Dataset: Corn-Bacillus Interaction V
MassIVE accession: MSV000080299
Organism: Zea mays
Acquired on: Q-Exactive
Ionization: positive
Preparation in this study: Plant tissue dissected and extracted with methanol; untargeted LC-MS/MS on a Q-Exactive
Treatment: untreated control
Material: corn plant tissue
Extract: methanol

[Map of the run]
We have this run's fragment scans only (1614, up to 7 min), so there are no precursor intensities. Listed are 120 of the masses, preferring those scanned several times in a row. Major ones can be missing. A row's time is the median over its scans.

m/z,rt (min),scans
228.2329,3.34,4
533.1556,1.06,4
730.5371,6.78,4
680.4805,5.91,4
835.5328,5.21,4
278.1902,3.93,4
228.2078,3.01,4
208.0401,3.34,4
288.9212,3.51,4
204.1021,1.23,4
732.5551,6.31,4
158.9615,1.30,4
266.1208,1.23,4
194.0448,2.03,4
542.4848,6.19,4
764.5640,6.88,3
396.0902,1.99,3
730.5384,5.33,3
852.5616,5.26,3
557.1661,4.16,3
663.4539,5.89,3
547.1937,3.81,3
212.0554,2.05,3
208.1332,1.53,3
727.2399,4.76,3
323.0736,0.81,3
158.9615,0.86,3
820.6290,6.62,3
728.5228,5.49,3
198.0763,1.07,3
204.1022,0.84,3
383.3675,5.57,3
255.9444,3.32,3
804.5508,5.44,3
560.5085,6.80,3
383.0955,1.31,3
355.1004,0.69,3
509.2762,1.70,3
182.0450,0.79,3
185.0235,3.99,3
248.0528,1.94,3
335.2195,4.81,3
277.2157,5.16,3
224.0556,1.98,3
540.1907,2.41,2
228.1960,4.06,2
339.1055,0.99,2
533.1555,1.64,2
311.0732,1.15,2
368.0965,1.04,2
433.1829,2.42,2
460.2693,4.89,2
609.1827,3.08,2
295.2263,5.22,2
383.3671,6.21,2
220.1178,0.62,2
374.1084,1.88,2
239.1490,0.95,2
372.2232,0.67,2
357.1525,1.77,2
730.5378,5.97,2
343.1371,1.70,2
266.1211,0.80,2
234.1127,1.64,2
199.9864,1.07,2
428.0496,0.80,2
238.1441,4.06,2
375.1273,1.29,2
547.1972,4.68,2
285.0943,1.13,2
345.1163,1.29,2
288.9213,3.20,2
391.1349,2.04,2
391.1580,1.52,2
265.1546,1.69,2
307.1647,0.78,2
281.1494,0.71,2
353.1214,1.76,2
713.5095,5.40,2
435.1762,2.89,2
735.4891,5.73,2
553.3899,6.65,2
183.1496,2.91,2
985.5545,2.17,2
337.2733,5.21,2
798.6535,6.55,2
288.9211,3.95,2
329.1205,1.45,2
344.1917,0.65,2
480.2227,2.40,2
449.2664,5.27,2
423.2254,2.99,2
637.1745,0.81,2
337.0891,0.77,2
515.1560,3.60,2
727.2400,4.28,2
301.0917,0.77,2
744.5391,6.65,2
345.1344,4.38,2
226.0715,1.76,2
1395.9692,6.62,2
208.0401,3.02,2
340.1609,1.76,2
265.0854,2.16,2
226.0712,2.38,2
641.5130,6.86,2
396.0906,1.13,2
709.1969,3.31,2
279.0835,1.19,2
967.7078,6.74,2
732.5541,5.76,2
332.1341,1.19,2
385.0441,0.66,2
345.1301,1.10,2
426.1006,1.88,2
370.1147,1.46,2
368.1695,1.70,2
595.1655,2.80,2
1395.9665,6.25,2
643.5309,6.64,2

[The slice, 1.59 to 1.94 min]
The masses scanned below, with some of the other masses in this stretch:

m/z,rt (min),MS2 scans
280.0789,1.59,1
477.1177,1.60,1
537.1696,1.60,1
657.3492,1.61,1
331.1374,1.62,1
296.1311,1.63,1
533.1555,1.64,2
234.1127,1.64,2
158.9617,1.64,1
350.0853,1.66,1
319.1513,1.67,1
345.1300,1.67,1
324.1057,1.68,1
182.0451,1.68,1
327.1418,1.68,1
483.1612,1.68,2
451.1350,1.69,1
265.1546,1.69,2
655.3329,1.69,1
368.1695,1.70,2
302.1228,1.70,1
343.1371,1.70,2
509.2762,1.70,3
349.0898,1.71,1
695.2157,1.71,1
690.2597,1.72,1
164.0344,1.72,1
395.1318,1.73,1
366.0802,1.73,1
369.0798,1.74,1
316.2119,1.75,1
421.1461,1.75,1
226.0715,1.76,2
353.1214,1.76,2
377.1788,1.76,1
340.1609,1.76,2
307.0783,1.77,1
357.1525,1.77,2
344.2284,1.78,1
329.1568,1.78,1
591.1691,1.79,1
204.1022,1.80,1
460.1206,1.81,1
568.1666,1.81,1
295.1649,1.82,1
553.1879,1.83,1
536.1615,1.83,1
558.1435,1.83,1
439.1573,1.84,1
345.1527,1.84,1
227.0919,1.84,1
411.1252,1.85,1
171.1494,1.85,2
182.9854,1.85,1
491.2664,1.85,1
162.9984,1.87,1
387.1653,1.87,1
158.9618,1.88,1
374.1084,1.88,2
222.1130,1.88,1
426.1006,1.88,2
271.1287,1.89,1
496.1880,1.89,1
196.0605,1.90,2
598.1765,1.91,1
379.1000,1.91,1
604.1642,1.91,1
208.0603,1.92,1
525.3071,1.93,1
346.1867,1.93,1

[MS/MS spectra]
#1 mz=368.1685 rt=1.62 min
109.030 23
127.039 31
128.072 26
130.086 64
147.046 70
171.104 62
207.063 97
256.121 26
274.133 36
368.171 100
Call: Best ion formula, uncertain: C18H26NO7+. This scan alone may not settle the call.

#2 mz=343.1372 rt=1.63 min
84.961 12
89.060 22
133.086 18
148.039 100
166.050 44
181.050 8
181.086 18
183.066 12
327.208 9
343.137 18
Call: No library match. No formula scored well. By mass alone: 89.060 C4H9O2+. Often a marker: 89.060 (polyethylene glycol unit); isomers are possible.

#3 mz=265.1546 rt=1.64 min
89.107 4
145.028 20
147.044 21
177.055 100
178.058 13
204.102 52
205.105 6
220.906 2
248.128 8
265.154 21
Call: Tentative: Feruloylputrescine (C14H20N2O3, [M+H]+), C(CN)CCNC(=O)C=Cc1ccc(O)c(OC)c1, or a close isomer. (Cinnamic acids and derivatives).
Peak assignments: m/z 89.107 C4H13N2+ | m/z 145.028 C9H5O2+ | m/z 147.044 C9H7O2+ | m/z 177.055 C10H9O3+ loss of C4H12N2 | m/z 248.128 C14H18NO3+ loss of NH3 | m/z 265.154 C14H21N2O3+ precursor

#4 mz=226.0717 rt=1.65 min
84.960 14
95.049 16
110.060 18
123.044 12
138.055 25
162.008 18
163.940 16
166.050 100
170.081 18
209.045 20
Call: C10H12NO5+; most likely C10H11NO5 as [M+H]+. No structure assigned.
Peak assignments: m/z 95.049 C6H7O+ | m/z 110.060 C6H8NO+ | m/z 123.044 C7H7O2+ | m/z 138.055 C7H8NO2+ loss of C3H4O3 | m/z 166.050 C8H8NO3+ loss of C2H4O2 | m/z 170.081 C8H12NO3+ loss of C2O2 | m/z 209.045 C10H9O5+ loss of NH3

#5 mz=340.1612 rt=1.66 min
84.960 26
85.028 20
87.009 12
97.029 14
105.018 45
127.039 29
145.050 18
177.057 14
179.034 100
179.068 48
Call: C13H26NO9+; most likely C13H22O9 as [M+NH4]+. No structure assigned.
Peak assignments: m/z 85.028 C4H5O2+ | m/z 87.009 C3H3O3+ | m/z 97.029 C5H5O2+ | m/z 105.018 C3H5O4+ | m/z 127.039 C6H7O3+ | m/z 145.050 C6H9O4+ | m/z 177.057 C13H7N+• | m/z 179.034 C9H7O4+

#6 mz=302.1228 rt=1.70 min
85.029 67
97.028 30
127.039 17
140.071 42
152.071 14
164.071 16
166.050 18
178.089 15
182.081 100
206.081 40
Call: C13H20NO7+; most likely C13H19NO7 as [M+H]+. No structure assigned.
Possible structures for C13H19NO7 [M+H]+ (probability): CCC1=C(C)C(=O)N(C2OC(CO)C(O)C(O)C2O)C1=O (0.35) | something else (0.65)
Peak assignments: m/z 85.029 C4H5O2+ | m/z 97.028 C5H5O2+ | m/z 127.039 C6H7O3+ | m/z 140.071 C7H10NO2+ | m/z 152.071 C8H10NO2+ | m/z 164.071 C9H10NO2+ | m/z 166.050 C8H8NO3+ | m/z 182.081 C9H12NO3+ | m/z 206.081 C11H12NO3+

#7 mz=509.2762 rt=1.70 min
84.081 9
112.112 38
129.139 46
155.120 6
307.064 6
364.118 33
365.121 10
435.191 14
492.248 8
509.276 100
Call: C28H37N4O5+; most likely C28H36N4O5 as [M+H]+. No structure assigned.
Peak assignments: m/z 84.081 C5H10N+ | m/z 112.112 C7H14N+ | m/z 129.139 C7H17N2+ | m/z 364.118 C21H18NO5+ | m/z 435.191 C25H27N2O5+ loss of C3H10N2 | m/z 492.248 C28H34N3O5+ loss of NH3 | m/z 509.276 C28H37N4O5+ precursor

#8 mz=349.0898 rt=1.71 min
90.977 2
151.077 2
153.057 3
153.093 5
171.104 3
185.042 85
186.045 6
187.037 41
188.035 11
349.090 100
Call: C15H18NaO8+; most likely C15H18O8 as [M+Na]+. No structure assigned.
Possible structures for C15H18O8 [M+Na]+ (probability): O=C(C=Cc1ccccc1O)OC1OC(CO)C(O)C(O)C1O (0.08) | O=C(O)C=Cc1ccccc1OC1OC(CO)C(O)C(O)C1O (0.05) | O=C(O)C=Cc1ccc(OC2OC(CO)C(O)C(O)C2O)cc1 (0.05) | Coumaroyl Hexoside, O=C(C=Cc1ccc(O)cc1)OC1OC(CO)C(O)C(O)C1O (0.05) | something else (0.77)
Peak assignments: m/z 185.042 C6H10NaO5+ | m/z 187.037 C9H8NaO3+ | m/z 349.090 C15H18NaO8+ precursor

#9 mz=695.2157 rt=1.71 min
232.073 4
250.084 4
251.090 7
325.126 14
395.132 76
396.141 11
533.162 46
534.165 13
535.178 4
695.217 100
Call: C30H40NaO17+; most likely C30H40O17 as [M+Na]+. No structure assigned.
Peak assignments: m/z 325.126 C14H22NaO7+ | m/z 533.162 C24H30NaO12+ | m/z 695.217 C30H40NaO17+ precursor

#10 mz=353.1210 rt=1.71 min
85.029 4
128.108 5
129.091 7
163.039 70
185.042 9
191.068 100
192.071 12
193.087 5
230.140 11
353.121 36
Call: C15H22NaO8+; most likely C15H22O8 as [M+Na]+. No structure assigned. Likely class: Organooxygen compounds.
Peak assignments: m/z 85.029 C4H5O2+ | m/z 129.091 C7H13O2+ | m/z 163.039 C9H7O3+ | m/z 185.042 C6H10NaO5+ | m/z 191.068 C9H12NaO3+ | m/z 193.087 C11H13O3+ | m/z 353.121 C15H22NaO8+ precursor

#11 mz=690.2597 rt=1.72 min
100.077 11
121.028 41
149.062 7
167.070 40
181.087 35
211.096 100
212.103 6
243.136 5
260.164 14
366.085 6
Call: Comes out with scan 9, and together they fit one molecule, C30H40O17, as [M+Na]+ there and [M+NH4]+ here. That would make the ion C30H44NO17+.
Peak assignments: m/z 121.028 C7H5O2+ | m/z 167.070 C9H11O3+ | m/z 181.087 C10H13O3+ | m/z 211.096 C11H15O4+ | m/z 260.164 C16H22NO2+

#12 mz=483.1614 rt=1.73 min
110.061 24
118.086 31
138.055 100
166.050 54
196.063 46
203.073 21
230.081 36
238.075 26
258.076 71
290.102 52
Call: Best ion formula, uncertain: C21H27N2O11+.
Peak assignments: m/z 118.086 C5H12NO2+ | m/z 138.055 C7H8NO2+ | m/z 166.050 C8H8NO3+ | m/z 196.063 C12H8N2O+• | m/z 203.073 C15H9N+• | m/z 230.081 C13H12NO3+ | m/z 238.075 C14H10N2O2+• | m/z 258.076 C14H12NO4+ | m/z 290.102 C15H16NO5+

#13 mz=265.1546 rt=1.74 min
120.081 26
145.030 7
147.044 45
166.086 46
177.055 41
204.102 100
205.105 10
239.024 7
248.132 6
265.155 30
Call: C14H21N2O3+; most likely C14H20N2O3 as [M+H]+. No structure assigned. Likely class: Carboxylic acids and derivatives.
Peak assignments: m/z 120.081 C8H10N+ | m/z 147.044 C9H7O2+ | m/z 166.086 C9H12NO2+ loss of C5H9NO | m/z 177.055 C10H9O3+ loss of C4H12N2 | m/z 204.102 C12H14NO2+ loss of C2H7NO | m/z 265.155 C14H21N2O3+ precursor

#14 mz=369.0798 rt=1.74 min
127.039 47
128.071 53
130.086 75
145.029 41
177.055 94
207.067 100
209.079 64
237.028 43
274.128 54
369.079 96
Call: C14H18NaO10+; most likely C14H18O10 as [M+Na]+. No structure assigned. Another ion of the same compound would help confirm this.
Peak assignments: m/z 127.039 C6H7O3+ | m/z 145.029 C9H5O2+ | m/z 177.055 C10H9O3+ | m/z 207.067 C11H11O4+ | m/z 209.079 C9H14NaO4+ | m/z 369.079 C14H18NaO10+ precursor

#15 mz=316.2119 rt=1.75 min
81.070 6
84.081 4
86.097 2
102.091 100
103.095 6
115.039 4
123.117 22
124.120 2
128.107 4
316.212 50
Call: C16H30NO5+; most likely C16H29NO5 as [M+H]+. No structure assigned. Likely class: Fatty Acyls.
Possible structures for C16H29NO5 [M+H]+ (probability): COC(=O)CCC(=O)OCCN1C(C)(C)CC(O)CC1(C)C (0.11) | CC1(C)CC(OC(=O)CCCC(=O)O)CC(C)(C)N1CCO (in silico) (0.03) | COC(=O)CCC(=O)OC1CC(C)(C)N(CCO)C(C)(C)C1 (in silico) (0.03) | something else (0.83)
Peak assignments: m/z 81.070 C6H9+ | m/z 102.091 C5H12NO+ | m/z 115.039 C5H7O3+ | m/z 123.117 C9H15+ | m/z 128.107 C7H14NO+ | m/z 316.212 C16H30NO5+ precursor

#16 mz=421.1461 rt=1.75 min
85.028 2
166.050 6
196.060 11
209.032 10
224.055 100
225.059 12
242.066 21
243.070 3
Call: C16H25N2O11+; most likely C16H21NO11 as [M+NH4]+. No structure assigned.
Peak assignments: m/z 166.050 C8H8NO3+ | m/z 196.060 C9H10NO4+ | m/z 224.055 C10H10NO5+ | m/z 242.066 C10H12NO6+

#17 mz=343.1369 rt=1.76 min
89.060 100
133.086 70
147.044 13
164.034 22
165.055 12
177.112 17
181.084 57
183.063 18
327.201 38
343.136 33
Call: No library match. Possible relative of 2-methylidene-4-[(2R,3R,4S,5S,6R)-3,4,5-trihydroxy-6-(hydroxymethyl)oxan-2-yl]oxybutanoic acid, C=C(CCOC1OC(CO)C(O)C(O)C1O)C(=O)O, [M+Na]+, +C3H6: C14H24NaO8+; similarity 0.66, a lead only. No formula scored well. Precursor loses C6H10O5 to 181.084. By mass alone: 89.060 C4H9O2+. Often a marker: 89.060 (polyethylene glycol unit); isomers are possible.

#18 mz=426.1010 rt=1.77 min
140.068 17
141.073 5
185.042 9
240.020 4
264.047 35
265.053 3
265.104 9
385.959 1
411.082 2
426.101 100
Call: C16H21NNaO11+; most likely C16H21NO11 as [M+Na]+. No structure assigned.
Possible structures for C16H21NO11 [M+Na]+ (probability): COc1ccc2c(c1OC)OC(OC1OC(CO)C(O)C(O)C1O)C(=O)N2O (0.13) | something else (0.87)
Peak assignments: m/z 140.068 C5H11NNaO2+ | m/z 185.042 C6H10NaO5+ | m/z 264.047 C10H11NNaO6+ | m/z 265.104 C12H18NaO5+ | m/z 426.101 C16H21NNaO11+ precursor

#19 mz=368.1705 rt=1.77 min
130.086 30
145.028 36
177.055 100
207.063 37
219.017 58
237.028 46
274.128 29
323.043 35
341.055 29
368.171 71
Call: Best ion formula, uncertain: C18H26NO7+. This scan alone may not settle the call.
Peak assignments: m/z 130.086 C6H12NO2+ | m/z 145.028 C9H5O2+ | m/z 177.055 C10H9O3+ | m/z 237.028 C10H7NO6+• | m/z 274.128 C12H20NO6+ loss of C6H6O | m/z 368.171 C18H26NO7+ precursor

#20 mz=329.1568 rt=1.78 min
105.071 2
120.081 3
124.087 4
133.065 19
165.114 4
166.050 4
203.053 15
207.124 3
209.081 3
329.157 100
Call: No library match. No formula scored well. By mass alone: 120.081 C8H10N+. Often a marker: 120.081 (phenylalanine immonium); isomers are possible.

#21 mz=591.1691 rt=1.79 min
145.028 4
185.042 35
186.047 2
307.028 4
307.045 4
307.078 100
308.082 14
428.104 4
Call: The ion is C26H32NaO14+.
Peak assignments: m/z 185.042 C6H10NaO5+ | m/z 307.045 C14H11O8+ | m/z 307.078 C13H16NaO7+

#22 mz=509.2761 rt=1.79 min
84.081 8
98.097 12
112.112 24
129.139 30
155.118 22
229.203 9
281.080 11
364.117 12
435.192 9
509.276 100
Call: C28H37N4O5+; most likely C28H36N4O5 as [M+H]+. No structure assigned.
Peak assignments: m/z 84.081 C5H10N+ | m/z 98.097 C6H12N+ | m/z 112.112 C7H14N+ | m/z 129.139 C7H17N2+ | m/z 155.118 C8H15N2O+ | m/z 229.203 C11H25N4O+ | m/z 281.080 C17H13O4+ | m/z 435.192 C25H27N2O5+ loss of C3H10N2 | m/z 509.276 C28H37N4O5+ precursor

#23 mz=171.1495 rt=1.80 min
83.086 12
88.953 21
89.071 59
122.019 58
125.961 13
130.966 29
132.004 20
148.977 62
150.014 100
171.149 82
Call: Best ion formula, uncertain: C9H19N2O+. This spectrum alone may not be enough to confirm it. Some main peaks are unassigned, so the spectrum may be mixed.

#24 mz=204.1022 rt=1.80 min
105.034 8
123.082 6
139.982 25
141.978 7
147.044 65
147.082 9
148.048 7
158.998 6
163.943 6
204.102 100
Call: Best ion formula, uncertain: C12H14NO2+.
Peak assignments: m/z 105.034 C7H5O+ loss of C5H9NO | m/z 147.044 C9H7O2+ loss of C3H7N | m/z 204.102 C12H14NO2+ precursor

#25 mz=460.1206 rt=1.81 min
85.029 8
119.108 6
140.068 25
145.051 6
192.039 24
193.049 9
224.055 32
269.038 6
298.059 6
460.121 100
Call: Best ion formula, uncertain: C20H23NNaO10+. Another ion of the same compound would help confirm this.
Peak assignments: m/z 85.029 C4H5O2+ | m/z 140.068 C5H11NNaO2+ | m/z 192.039 C8H9NaO4+• | m/z 193.049 C10H9O4+ | m/z 224.055 C10H10NO5+ | m/z 460.121 C20H23NNaO10+ precursor

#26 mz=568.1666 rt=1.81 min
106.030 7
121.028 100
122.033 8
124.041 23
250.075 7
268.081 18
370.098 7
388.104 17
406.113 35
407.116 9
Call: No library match. No formula scored well. Precursor loses C6H10O5 to 406.113, C6H12O6 to 388.104.

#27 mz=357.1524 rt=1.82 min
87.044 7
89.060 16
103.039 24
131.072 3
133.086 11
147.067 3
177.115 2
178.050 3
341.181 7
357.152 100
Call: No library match. No formula scored well. By mass alone: 103.039 C4H7O3+, 89.060 C4H9O2+, 87.044 C4H7O2+. Often a marker: 89.060 (polyethylene glycol unit); isomers are possible.

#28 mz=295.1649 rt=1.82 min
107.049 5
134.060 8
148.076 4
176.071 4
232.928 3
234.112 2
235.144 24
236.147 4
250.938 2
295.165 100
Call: Tentatively H-Tyr-Leu-OH, CC(C)CC(NC(=O)C(N)Cc1ccc(O)cc1)C(=O)O or a related isomer (C15H22N2O4, [M+H]+). This scan alone may not settle the call.
Possible structures for C15H22N2O4 [M+H]+ (probability): H-Tyr-Leu-OH, CC(C)CC(NC(=O)C(N)Cc1ccc(O)cc1)C(=O)O (0.05) | H-Tyr-Ile-OH, CCC(C)C(NC(=O)C(N)Cc1ccc(O)cc1)C(=O)O (0.05) | CCCCC(NC(=O)C(N)Cc1ccc(O)cc1)C(=O)O (0.03) | something else (0.87)
Peak assignments: m/z 107.049 C7H7O+ | m/z 134.060 C8H8NO+ | m/z 148.076 C9H10NO+ | m/z 176.071 C10H10NO2+ | m/z 234.112 C13H16NO3+ loss of C2H7NO | m/z 235.144 C13H19N2O2+ loss of C2H4O2 | m/z 295.165 C15H23N2O4+ precursor

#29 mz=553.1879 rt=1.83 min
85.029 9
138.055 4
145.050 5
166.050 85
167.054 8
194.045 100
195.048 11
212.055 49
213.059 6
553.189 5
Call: Tentatively DIBOA dihexose, COc1ccc2c(c1)OC(OC1OC(CO)C(O)C(OC3OC(CO)C(O)C(O)C3O)C1O)C(=O)N2O or a related isomer (C21H29NO15, [M+NH4]+). Likely class: Benzoxazines.
Possible structures for C21H29NO15 [M+NH4]+ (probability): DIBOA dihexose, COc1ccc2c(c1)OC(OC1OC(CO)C(O)C(OC3OC(CO)C(O)C(O)C3O)C1O)C(=O)N2O (0.26) | COc1ccc2c(c1)OC(OC1OC(CO)C(O)C(O)C1O)C(=O)N2OC1OC(CO)C(O)C(O)C1O (0.13) | COc1ccc2c(c1)OC(OC1OC(COC3OC(CO)C(O)C(O)C3O)C(O)C(O)C1O)C(=O)N2O (in silico) (0.05) | COc1ccc2c(c1)OC(OC1OC(CO)C(OC3OC(CO)C(O)C(O)C3O)C(O)C1O)C(=O)N2O (in silico) (0.03) | DIMBOA + O-Hex-Hex, COc1ccc2c(c1)OC(OC1OC(CO)C(O)C(O)C1OC1OC(CO)C(O)C(O)C1O)C(=O)N2O (in silico) (0.03) | something else (0.50)
Peak assignments: m/z 85.029 C4H5O2+ | m/z 138.055 C7H8NO2+ | m/z 145.050 C6H9O4+ | m/z 166.050 C8H8NO3+ | m/z 194.045 C9H8NO4+ | m/z 212.055 C9H10NO5+ | m/z 553.189 C21H33N2O15+ precursor

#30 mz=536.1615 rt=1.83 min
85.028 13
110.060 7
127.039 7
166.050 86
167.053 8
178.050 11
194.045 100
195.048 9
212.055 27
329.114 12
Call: Comes out with scan 29, and the two masses fit one molecule, C21H29NO15, as [M+NH4]+ there and [M+H]+ here. The ion is then C21H30NO15+.
Peak assignments: m/z 85.028 C4H5O2+ | m/z 110.060 C6H8NO+ | m/z 166.050 C8H8NO3+ | m/z 178.050 C9H8NO3+ | m/z 194.045 C9H8NO4+ | m/z 212.055 C9H10NO5+

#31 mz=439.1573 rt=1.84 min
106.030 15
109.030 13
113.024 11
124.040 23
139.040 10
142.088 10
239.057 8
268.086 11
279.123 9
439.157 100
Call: Best ion formula, uncertain: C16H27N2O12+. Another ion of the same compound would help confirm this.
Peak assignments: m/z 106.030 C6H4NO+ | m/z 113.024 C5H5O3+ | m/z 124.040 C6H6NO2+ | m/z 239.057 C14H9NO3+• | m/z 279.123 C15H19O5+ | m/z 439.157 C16H27N2O12+ precursor

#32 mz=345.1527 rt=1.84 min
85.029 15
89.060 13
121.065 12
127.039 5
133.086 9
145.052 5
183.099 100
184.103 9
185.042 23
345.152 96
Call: C14H26NaO8+; most likely C14H26O8 as [M+Na]+. No structure assigned.
Peak assignments: m/z 85.029 C4H5O2+ | m/z 89.060 C4H9O2+ | m/z 121.065 C8H9O+ | m/z 127.039 C6H7O3+ | m/z 133.086 C6H13O3+ | m/z 183.099 C8H16NaO3+ | m/z 185.042 C6H10NaO5+ | m/z 345.152 C14H26NaO8+ precursor

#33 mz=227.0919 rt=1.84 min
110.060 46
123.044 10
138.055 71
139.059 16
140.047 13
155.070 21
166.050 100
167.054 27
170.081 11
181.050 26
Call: Best ion formula, uncertain: C11H15O5+. Some main peaks are unassigned, so the spectrum may be mixed.

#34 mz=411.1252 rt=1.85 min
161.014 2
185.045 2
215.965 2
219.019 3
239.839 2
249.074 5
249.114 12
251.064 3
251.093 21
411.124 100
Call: Best ion formula, uncertain: C17H24NaO10+. This scan alone may not settle the call.
Peak assignments: m/z 185.045 C8H9O5+ | m/z 249.074 C11H14NaO5+ | m/z 249.114 C14H17O4+ | m/z 251.093 C13H15O5+ | m/z 411.124 C17H24NaO10+ precursor

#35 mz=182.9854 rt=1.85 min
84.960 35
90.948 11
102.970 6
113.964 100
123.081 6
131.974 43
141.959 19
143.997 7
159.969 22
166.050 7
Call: Reads as inorganic or metal-containing ion.

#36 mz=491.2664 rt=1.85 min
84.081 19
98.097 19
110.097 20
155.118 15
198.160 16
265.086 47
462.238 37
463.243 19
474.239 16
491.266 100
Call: C28H35N4O4+; most likely C28H34N4O4 as [M+H]+. No structure assigned.
Peak assignments: m/z 84.081 C5H10N+ | m/z 98.097 C6H12N+ | m/z 110.097 C7H12N+ | m/z 155.118 C8H15N2O+ | m/z 198.160 C10H20N3O+ | m/z 265.086 C17H13O3+ | m/z 462.238 C27H32N3O4+ loss of CH3N | m/z 474.239 C28H32N3O4+ loss of NH3 | m/z 491.266 C28H35N4O4+ precursor

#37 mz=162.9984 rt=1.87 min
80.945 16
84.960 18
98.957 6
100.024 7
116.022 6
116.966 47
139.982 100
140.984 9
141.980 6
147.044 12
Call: Reads as inorganic or metal-containing ion.

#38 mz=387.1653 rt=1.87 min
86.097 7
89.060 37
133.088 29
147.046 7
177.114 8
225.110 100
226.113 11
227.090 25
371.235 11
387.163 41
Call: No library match. No formula scored well. By mass alone: 89.060 C4H9O2+, 86.097 C5H12N+. Often a marker: 89.060 (polyethylene glycol unit); isomers are possible.

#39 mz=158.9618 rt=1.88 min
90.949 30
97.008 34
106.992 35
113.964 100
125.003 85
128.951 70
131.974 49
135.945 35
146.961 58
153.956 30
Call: Reads as salt cluster ion.

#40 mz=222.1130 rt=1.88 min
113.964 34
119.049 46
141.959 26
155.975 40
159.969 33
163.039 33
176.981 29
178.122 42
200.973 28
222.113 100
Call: Best ion formula, uncertain: C12H16NO3+. Some main peaks are unassigned, so the spectrum may be mixed.

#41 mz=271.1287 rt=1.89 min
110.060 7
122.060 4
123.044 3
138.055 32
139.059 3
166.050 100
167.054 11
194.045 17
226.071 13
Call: Best ion formula, uncertain: C12H19N2O5+.
Possible structures for C12H15NO5 [M+NH4]+ (probability): CCOC1Oc2cc(OC)ccc2N(OC)C1=O (in silico) (0.11) | something else (0.89)
Peak assignments: m/z 110.060 C6H8NO+ | m/z 138.055 C7H8NO2+ | m/z 166.050 C8H8NO3+ | m/z 194.045 C9H8NO4+ | m/z 226.071 C10H12NO5+ loss of C2H7N

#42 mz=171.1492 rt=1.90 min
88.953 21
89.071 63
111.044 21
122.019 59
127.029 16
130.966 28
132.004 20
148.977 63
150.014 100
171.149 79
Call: Best ion formula, uncertain: C9H19N2O+. This spectrum alone may not be enough to confirm it. Some main peaks are unassigned, so the spectrum may be mixed.

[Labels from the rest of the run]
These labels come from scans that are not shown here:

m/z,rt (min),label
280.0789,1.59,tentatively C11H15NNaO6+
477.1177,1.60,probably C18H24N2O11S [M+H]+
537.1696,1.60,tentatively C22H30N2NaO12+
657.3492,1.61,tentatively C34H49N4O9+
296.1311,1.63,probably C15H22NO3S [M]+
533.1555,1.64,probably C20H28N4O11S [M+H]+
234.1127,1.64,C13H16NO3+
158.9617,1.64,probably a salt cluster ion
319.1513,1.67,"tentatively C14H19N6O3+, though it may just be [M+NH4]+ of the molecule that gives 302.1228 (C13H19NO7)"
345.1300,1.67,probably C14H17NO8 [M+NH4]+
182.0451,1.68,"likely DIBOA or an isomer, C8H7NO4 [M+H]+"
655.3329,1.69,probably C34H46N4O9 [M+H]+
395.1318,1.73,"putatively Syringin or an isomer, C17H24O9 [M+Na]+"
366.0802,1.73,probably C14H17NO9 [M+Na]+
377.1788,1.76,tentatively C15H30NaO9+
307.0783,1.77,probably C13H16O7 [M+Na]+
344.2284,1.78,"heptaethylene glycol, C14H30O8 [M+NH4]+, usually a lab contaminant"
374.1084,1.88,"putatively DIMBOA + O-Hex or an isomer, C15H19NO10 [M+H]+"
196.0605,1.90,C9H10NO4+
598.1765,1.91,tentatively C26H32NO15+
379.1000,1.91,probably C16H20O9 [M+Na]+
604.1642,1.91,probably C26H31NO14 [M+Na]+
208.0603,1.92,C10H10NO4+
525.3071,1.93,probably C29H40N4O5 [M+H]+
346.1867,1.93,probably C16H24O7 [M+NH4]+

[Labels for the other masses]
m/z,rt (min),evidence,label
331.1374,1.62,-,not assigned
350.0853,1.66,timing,probably [M+Na]+ of the molecule that gives 345.1300 (C14H17NO8)
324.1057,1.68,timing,probably [M+Na]+ of the molecule that gives 302.1228 (C13H19NO7)
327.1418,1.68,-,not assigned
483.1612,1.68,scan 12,tentatively C21H27N2O11+
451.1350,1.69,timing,probably [2M+H]+ of the molecule that gives 226.0715 (C10H11NO5)
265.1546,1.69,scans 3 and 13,"tentatively Feruloylputrescine or an isomer, C14H20N2O3 [M+H]+"
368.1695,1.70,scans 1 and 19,tentatively C18H26NO7+
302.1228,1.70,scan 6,probably C13H19NO7 [M+H]+
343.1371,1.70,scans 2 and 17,not assigned
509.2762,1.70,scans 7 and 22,probably C28H36N4O5 [M+H]+
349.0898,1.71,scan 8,probably C15H18O8 [M+Na]+
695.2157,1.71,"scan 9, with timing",probably [M+Na]+ of the molecule that gives 690.2597 (C30H40O17)
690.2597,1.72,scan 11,probably C30H40O17 [M+NH4]+
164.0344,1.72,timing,probably [M+H-H2O]+ of the molecule that gives 182.0451 (likely DIBOA or an isomer)
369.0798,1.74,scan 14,probably C14H18O10 [M+Na]+
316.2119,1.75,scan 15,probably C16H29NO5 [M+H]+
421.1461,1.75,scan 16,probably C16H21NO11 [M+NH4]+
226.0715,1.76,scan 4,probably C10H11NO5 [M+H]+
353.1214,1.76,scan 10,probably C15H22O8 [M+Na]+
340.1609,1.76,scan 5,probably C13H22O9 [M+NH4]+
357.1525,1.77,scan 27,not assigned
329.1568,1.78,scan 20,not assigned
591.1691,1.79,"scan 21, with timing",probably [2M+Na]+ of the molecule that gives 307.0783 (C13H16O7)
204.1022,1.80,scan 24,tentatively C12H14NO2+
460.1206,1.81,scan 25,tentatively C20H23NNaO10+
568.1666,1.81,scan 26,not assigned
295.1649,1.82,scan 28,"tentatively H-Tyr-Leu-OH or an isomer, C15H22N2O4 [M+H]+"
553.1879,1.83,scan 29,"tentatively DIBOA dihexose or an isomer, C21H29NO15 [M+NH4]+"
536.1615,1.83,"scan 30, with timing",probably [M+H]+ of the molecule that gives 553.1879 (tentatively DIBOA dihexose or an isomer)
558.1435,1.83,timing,probably [M+Na]+ of the molecule that gives 553.1879 (tentatively DIBOA dihexose or an isomer)
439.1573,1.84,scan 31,tentatively C16H27N2O12+
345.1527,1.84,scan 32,probably C14H26O8 [M+Na]+
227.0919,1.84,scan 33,tentatively C11H15O5+ (the spectrum may be mixed)
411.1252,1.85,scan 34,tentatively C17H24NaO10+
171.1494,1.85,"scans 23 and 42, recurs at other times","tentatively C9H19N2O+ (the spectrum may be mixed) (perhaps background, or a peak's tail)"
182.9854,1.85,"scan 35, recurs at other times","probably an inorganic or metal-containing ion (perhaps background, or a peak's tail)"
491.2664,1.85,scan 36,probably C28H34N4O4 [M+H]+
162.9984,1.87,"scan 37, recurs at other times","probably an inorganic or metal-containing ion (perhaps background, or a peak's tail)"
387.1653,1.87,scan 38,not assigned
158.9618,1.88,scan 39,probably a salt cluster ion
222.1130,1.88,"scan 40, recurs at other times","tentatively C12H16NO3+ (the spectrum may be mixed) (perhaps background, or a peak's tail)"
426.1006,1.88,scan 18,probably C16H21NO11 [M+Na]+
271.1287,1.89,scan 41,tentatively C12H19N2O5+
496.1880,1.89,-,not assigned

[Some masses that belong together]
- At 1.67 min, 2 masses probably come from one molecule, C14H17NO8: 345.1300 [M+NH4]+ and 350.0853 [M+Na]+.
- At 1.68 min, 2 masses probably come from one molecule, likely DIBOA or an isomer (C8H7NO4): 182.0451 [M+H]+ and 164.0344 [M+H-H2O]+.
- At 1.70 min, 2 masses probably come from one molecule, C13H19NO7: 302.1228 [M+H]+ and 324.1057 [M+Na]+.
- At 1.72 min, 2 masses probably come from one molecule, C30H40O17: 690.2597 [M+NH4]+ and 695.2157 [M+Na]+.
- At 1.76 min, 2 masses probably come from one molecule, C10H11NO5: 226.0715 [M+H]+ and 451.1350 [2M+H]+.
- At 1.77 min, 2 masses probably come from one molecule, C13H16O7: 307.0783 [M+Na]+ and 591.1691 [2M+Na]+.
- At 1.83 min, 3 masses probably come from one molecule, tentatively DIBOA dihexose or an isomer (C21H29NO15): 553.1879 [M+NH4]+, 536.1615 [M+H]+ and 558.1435 [M+Na]+.